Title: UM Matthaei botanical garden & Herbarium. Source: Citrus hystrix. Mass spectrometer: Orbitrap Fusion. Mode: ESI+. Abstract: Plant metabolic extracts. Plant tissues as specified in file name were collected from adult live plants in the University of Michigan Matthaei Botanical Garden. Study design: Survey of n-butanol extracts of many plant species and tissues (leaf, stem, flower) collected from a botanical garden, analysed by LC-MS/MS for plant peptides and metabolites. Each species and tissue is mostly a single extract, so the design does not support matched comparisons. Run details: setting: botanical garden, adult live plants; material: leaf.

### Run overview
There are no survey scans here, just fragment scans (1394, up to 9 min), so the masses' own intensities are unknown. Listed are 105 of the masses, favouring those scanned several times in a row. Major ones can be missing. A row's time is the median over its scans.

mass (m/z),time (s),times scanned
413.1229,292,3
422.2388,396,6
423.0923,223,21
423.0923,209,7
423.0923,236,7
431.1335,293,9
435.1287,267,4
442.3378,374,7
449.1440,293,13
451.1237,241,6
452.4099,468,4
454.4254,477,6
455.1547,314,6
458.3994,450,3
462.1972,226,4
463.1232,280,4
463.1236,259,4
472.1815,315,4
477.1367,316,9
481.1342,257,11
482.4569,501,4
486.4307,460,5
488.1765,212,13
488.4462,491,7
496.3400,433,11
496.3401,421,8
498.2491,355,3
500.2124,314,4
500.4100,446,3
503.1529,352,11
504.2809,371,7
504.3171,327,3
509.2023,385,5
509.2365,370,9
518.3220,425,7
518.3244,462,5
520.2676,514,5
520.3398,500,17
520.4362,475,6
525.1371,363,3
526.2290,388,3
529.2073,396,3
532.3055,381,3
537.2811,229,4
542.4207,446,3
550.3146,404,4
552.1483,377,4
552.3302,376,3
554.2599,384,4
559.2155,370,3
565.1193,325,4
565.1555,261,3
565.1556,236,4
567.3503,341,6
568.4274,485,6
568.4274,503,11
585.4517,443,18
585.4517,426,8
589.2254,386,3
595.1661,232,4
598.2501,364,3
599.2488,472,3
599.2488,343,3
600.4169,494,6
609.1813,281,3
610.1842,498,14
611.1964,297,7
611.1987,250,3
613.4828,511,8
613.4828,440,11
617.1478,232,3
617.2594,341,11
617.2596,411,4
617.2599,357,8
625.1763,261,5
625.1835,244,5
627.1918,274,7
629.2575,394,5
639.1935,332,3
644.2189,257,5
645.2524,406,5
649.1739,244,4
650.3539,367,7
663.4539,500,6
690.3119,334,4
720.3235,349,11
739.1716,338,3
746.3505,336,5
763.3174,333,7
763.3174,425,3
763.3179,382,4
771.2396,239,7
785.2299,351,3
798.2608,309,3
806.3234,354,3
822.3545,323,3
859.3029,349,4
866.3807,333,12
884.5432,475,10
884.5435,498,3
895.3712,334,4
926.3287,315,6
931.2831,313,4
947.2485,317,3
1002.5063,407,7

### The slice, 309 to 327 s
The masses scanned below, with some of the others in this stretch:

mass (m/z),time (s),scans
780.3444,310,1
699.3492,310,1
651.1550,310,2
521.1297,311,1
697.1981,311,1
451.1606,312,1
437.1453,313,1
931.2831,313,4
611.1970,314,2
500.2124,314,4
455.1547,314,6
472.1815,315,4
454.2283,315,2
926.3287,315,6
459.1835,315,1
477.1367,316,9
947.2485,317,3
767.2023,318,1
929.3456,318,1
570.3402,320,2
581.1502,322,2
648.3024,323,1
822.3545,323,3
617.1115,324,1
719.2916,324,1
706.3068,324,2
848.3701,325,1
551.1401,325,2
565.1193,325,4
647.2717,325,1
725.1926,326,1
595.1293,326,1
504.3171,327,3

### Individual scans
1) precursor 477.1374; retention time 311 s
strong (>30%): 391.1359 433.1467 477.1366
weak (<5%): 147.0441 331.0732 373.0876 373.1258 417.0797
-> Fragments: 433.1467 C20H26NaO9+, 391.1359 C18H24NaO8+. Likely formula C21H26O11 ([M+Na]+, ion C21H26NaO11+). Confidence 0.99. Likely class: Cinnamic acids and derivatives.

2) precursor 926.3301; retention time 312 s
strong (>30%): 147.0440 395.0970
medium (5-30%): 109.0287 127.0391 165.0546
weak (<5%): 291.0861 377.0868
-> Assigned ions: 395.0970 C18H19O10+, 165.0546 C9H9O3+, 147.0440 C9H7O2+, 127.0391 C6H7O3+. Likely formula C42H52O22 ([M+NH4]+, ion C42H56NO22+). Confidence 0.84.

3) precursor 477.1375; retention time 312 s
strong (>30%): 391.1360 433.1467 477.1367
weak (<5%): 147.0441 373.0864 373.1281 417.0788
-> Peaks explained: 433.1467 C20H26NaO9+, 391.1360 C18H24NaO8+, 373.1281 C20H21O7+, 147.0441 C9H7O2+. Likely formula C21H26O11 ([M+Na]+, ion C21H26NaO11+). Confidence 0.99. Likely class: Cinnamic acids and derivatives.

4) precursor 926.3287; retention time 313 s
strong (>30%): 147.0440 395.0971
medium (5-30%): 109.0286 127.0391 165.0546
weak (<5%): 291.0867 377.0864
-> Assigned product ions: 395.0971 C18H19O10+, 165.0546 C9H9O3+, 147.0440 C9H7O2+. Likely formula C42H52O22 ([M+NH4]+, ion C42H56NO22+). Confidence 0.84.

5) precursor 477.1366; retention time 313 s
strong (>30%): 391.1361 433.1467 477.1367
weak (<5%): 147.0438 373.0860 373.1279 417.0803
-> Assigned ions: 433.1467 C20H26NaO9+, 391.1361 C18H24NaO8+, 373.1279 C20H21O7+. Likely formula C21H26O11 ([M+Na]+, ion C21H26NaO11+). Confidence 0.99. Likely class: Cinnamic acids and derivatives.

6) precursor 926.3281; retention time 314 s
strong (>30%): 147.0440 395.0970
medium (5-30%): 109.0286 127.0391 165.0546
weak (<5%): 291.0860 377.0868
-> Fragments: 395.0970 C18H19O10+, 291.0860 C15H15O6+, 165.0546 C9H9O3+, 147.0440 C9H7O2+, 127.0391 C6H7O3+, 109.0286 C6H5O2+. Likely formula C42H52O22 ([M+NH4]+, ion C42H56NO22+). Confidence 0.84.

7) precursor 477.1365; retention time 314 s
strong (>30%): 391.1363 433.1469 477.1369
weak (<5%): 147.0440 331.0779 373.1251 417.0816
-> Assigned product ions: 433.1469 C20H26NaO9+, 391.1363 C18H24NaO8+, 373.1251 C18H22NaO7+. Likely formula C21H26O11 ([M+Na]+, ion C21H26NaO11+). Confidence 0.99. Likely class: Cinnamic acids and derivatives.

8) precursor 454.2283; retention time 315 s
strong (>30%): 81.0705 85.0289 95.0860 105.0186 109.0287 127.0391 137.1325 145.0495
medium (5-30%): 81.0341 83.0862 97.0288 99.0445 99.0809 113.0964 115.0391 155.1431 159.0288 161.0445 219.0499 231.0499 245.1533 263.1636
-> Tentative composition C19H36NO11+. This ion alone may not settle the call. Confidence 0.56.

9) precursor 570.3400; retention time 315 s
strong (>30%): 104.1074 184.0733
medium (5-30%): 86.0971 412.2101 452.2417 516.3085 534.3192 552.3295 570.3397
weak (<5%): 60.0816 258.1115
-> Fragments: 552.3295 C26H51NO9P+, 534.3192 C26H49NO8P+, 452.2417 C20H39NO8P+, 412.2101 C17H35NO8P+, 184.0733 C5H15NO4P+, 104.1074 C5H14NO+. A weak lead: LPC 18:1;O3, C26H52NO10P, [M+H]+. Confidence 0.94.

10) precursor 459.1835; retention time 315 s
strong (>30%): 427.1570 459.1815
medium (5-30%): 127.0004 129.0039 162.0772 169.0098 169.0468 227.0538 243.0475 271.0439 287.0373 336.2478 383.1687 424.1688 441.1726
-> Likely formula C19H32O11 ([M+Na]+, ion C19H32NaO11+). This ion alone may not settle the call. Confidence 0.93.

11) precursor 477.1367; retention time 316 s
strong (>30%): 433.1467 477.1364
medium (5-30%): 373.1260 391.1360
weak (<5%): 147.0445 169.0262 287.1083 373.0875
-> Fragment formulas: 433.1467 C20H26NaO9+, 391.1360 C18H24NaO8+, 373.1260 C18H22NaO7+. Likely formula C21H26O11 ([M+Na]+, ion C21H26NaO11+). Confidence 0.99. Likely class: Cinnamic acids and derivatives.

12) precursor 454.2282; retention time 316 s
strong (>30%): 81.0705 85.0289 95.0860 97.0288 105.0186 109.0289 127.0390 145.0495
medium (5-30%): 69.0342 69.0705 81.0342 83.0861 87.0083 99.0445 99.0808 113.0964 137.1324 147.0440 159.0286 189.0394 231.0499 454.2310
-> Comes out with scan 10, and together they fit one molecule, C19H32O11, as [M+Na]+ there and [M+NH4]+ here. That would make the ion C19H36NO11+.

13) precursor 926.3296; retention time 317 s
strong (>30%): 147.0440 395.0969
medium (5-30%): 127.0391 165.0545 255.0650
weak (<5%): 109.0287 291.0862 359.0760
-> Fragment formulas: 395.0969 C18H19O10+, 165.0545 C9H9O3+, 147.0440 C9H7O2+, 127.0391 C6H7O3+. Likely formula C42H52O22 ([M+NH4]+, ion C42H56NO22+). Confidence 0.84.

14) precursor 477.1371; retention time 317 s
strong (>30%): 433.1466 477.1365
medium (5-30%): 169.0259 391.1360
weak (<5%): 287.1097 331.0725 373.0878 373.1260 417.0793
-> Likely formula C21H26O11 ([M+Na]+, ion C21H26NaO11+). Confidence 0.99. Likely class: Cinnamic acids and derivatives.

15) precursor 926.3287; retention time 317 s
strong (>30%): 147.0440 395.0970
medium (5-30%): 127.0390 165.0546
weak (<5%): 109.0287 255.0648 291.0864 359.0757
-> Assigned product ions: 395.0970 C18H19O10+, 165.0546 C9H9O3+, 147.0440 C9H7O2+, 127.0390 C6H7O3+. Likely formula C42H52O22 ([M+NH4]+, ion C42H56NO22+). Confidence 0.84.

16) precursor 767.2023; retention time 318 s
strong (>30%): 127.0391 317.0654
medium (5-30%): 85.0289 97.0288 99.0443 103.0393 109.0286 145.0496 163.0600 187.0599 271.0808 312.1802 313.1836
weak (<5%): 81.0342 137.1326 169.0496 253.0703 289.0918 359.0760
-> Assigned product ions: 317.0654 C16H13O7+, 145.0496 C6H9O4+, 127.0391 C6H7O3+, 103.0393 C4H7O3+. The ion is C34H39O20+. Confidence 0.98.

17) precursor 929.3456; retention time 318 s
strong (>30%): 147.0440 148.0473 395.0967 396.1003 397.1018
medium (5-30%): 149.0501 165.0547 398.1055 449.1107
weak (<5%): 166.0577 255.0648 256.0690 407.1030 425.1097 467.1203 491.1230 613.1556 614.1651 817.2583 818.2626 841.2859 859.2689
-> Tentative composition C46H57O20+. This ion alone may not settle the call. Confidence 0.67.

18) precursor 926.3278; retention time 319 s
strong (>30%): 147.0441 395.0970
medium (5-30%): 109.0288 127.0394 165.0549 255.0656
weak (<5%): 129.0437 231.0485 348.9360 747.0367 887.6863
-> Assigned product ions: 395.0970 C18H19O10+, 255.0656 C15H11O4+, 165.0549 C9H9O3+, 147.0441 C9H7O2+, 127.0394 C6H7O3+, 109.0288 C6H5O2+. Likely formula C42H52O22 ([M+NH4]+, ion C42H56NO22+). Confidence 0.84.

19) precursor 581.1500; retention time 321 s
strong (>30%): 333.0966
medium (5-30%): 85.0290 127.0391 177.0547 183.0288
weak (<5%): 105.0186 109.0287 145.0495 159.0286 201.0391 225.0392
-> The ion is C26H29O15+. Confidence 1.00. Likely class: Flavonoids.

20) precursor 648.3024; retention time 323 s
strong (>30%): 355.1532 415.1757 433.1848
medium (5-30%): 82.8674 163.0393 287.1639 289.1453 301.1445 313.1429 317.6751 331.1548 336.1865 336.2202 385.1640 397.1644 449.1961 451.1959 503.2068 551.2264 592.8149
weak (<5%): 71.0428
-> Assigned ions: 433.1848 C23H29O8+, 415.1757 C23H27O7+. Tentative composition C33H46NO12+. Confidence 0.61.

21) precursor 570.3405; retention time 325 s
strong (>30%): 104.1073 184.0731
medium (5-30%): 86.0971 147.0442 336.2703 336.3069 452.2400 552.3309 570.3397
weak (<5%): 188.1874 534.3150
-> Assigned ions: 552.3309 C26H51NO9P+, 452.2400 C20H39NO8P+, 184.0731 C5H15NO4P+, 147.0442 C9H7O2+, 104.1073 C5H14NO+, 86.0971 C5H12N+. A weak lead: LPC 18:1;O3, C26H52NO10P, [M+H]+. Confidence 0.94.

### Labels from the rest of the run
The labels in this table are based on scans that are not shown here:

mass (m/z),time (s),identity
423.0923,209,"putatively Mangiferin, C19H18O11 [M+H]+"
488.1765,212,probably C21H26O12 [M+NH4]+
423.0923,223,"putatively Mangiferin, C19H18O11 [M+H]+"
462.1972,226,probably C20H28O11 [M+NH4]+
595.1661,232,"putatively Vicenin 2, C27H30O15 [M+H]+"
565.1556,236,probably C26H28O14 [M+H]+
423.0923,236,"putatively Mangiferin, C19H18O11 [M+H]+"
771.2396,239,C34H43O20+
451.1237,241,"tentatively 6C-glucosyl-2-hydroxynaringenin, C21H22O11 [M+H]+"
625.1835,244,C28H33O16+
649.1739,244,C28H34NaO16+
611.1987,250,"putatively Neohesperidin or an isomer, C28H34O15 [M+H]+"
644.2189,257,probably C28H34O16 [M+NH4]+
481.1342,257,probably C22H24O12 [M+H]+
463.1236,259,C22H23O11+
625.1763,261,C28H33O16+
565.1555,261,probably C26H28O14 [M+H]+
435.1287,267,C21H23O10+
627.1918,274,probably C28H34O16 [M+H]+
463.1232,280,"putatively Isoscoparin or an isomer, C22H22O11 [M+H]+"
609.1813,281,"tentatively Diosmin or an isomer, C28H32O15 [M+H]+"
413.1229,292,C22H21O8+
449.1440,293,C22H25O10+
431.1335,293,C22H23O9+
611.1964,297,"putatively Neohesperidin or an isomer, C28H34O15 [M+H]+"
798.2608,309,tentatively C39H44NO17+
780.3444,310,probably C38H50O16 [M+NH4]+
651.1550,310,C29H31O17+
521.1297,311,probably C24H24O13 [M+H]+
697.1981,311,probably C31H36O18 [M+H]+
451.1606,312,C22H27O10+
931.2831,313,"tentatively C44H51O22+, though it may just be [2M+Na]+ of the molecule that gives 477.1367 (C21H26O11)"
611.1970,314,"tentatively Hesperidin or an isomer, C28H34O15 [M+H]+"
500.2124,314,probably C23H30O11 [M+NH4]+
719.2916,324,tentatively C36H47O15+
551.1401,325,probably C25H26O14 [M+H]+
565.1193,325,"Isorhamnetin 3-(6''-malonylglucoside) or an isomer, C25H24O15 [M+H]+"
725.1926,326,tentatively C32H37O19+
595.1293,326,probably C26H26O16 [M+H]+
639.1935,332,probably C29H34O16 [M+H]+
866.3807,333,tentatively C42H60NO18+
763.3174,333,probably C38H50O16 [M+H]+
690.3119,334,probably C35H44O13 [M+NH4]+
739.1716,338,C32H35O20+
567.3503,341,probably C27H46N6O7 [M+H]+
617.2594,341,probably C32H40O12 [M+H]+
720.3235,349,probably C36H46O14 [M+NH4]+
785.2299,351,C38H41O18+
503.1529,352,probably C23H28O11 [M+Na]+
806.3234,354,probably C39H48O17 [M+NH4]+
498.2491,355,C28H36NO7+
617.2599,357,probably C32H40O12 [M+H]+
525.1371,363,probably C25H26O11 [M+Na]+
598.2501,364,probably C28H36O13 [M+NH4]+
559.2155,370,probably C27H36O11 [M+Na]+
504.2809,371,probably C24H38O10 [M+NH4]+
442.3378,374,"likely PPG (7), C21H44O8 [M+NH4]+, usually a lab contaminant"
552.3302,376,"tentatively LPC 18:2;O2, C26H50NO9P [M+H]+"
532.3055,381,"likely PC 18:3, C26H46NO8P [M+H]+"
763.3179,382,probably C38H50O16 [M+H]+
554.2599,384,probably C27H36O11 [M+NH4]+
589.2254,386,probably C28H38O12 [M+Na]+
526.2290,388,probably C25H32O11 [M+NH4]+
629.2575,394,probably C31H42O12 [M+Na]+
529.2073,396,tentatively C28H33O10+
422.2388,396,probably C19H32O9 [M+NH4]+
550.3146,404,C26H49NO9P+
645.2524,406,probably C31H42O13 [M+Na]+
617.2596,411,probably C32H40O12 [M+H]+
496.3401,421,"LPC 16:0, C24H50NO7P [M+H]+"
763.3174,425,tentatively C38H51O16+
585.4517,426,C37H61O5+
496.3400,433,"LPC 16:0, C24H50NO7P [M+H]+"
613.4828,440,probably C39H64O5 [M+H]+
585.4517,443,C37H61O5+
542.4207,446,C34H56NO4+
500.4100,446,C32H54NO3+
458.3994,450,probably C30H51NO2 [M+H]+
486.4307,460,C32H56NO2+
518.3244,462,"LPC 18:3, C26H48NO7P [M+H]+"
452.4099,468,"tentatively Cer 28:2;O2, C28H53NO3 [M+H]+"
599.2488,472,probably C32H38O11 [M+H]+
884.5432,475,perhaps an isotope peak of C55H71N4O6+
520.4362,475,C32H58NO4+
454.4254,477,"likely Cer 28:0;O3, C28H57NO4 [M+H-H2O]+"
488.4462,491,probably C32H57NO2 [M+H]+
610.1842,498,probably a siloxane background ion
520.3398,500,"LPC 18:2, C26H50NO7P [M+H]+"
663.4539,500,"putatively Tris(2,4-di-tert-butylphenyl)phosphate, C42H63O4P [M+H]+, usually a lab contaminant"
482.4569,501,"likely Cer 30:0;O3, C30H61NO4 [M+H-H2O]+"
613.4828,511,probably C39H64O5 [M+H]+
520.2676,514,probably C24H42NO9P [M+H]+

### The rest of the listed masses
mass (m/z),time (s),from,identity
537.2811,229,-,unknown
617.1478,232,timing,probably [M+Na]+ of the molecule that gives 595.1661 (putatively Vicenin 2)
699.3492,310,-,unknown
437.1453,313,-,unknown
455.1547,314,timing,probably [M+H]+ of the molecule that gives 477.1367 (C21H26O11)
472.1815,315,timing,probably [M+NH4]+ of the molecule that gives 477.1367 (C21H26O11)
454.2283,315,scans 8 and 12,probably C19H32O11 [M+NH4]+
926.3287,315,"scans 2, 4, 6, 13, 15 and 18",probably C42H52O22 [M+NH4]+
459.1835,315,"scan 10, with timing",probably [M+Na]+ of the molecule that gives 454.2283 (C19H32O11)
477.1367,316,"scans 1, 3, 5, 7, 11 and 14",probably C21H26O11 [M+Na]+
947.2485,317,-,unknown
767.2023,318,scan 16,C34H39O20+
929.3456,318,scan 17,tentatively C46H57O20+
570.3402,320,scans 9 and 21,"tentatively LPC 18:1;O3, C26H52NO10P [M+H]+"
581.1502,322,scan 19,C26H29O15+
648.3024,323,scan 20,tentatively C33H46NO12+
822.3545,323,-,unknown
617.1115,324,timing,probably [M+Na]+ of the molecule that gives 595.1293 (C26H26O16)
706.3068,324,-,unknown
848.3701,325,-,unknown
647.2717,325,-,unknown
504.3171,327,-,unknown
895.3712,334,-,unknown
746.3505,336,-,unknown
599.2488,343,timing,probably [M+H-H2O]+ of the molecule that gives 617.2594 (C32H40O12)
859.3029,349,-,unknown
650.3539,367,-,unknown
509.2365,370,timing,probably [M+Na]+ of the molecule that gives 504.2809 (C24H38O10)
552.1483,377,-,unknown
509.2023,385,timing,probably [M+H]+ of the molecule that gives 526.2290 (C25H32O11)
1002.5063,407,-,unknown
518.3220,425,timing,probably [M+Na]+ of the molecule that gives 496.3401 (LPC 16:0)
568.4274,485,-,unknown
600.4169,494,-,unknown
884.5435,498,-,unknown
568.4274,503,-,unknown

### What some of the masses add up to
- At 232 s, 2 masses probably come from one molecule, putatively Vicenin 2 (C27H30O15): 595.1661 [M+H]+ and 617.1478 [M+Na]+.
- At 315 s, 2 masses probably come from one molecule, C19H32O11: 454.2283 [M+NH4]+ and 459.1835 [M+Na]+.
- At 316 s, 3 masses probably come from one molecule, C21H26O11: 477.1367 [M+Na]+, 455.1547 [M+H]+ and 472.1815 [M+NH4]+.
- At 326 s, 2 masses probably come from one molecule, C26H26O16: 595.1293 [M+H]+ and 617.1115 [M+Na]+.
- At 341 s, 2 masses probably come from one molecule, C32H40O12: 617.2594 [M+H]+ and 599.2488 [M+H-H2O]+.
- At 371 s, 2 masses probably come from one molecule, C24H38O10: 504.2809 [M+NH4]+ and 509.2365 [M+Na]+.
- At 388 s, 2 masses probably come from one molecule, C25H32O11: 526.2290 [M+NH4]+ and 509.2023 [M+H]+.
- At 421 s, 2 masses probably come from one molecule, LPC 16:0 (C24H50NO7P): 496.3401 [M+H]+ and 518.3220 [M+Na]+.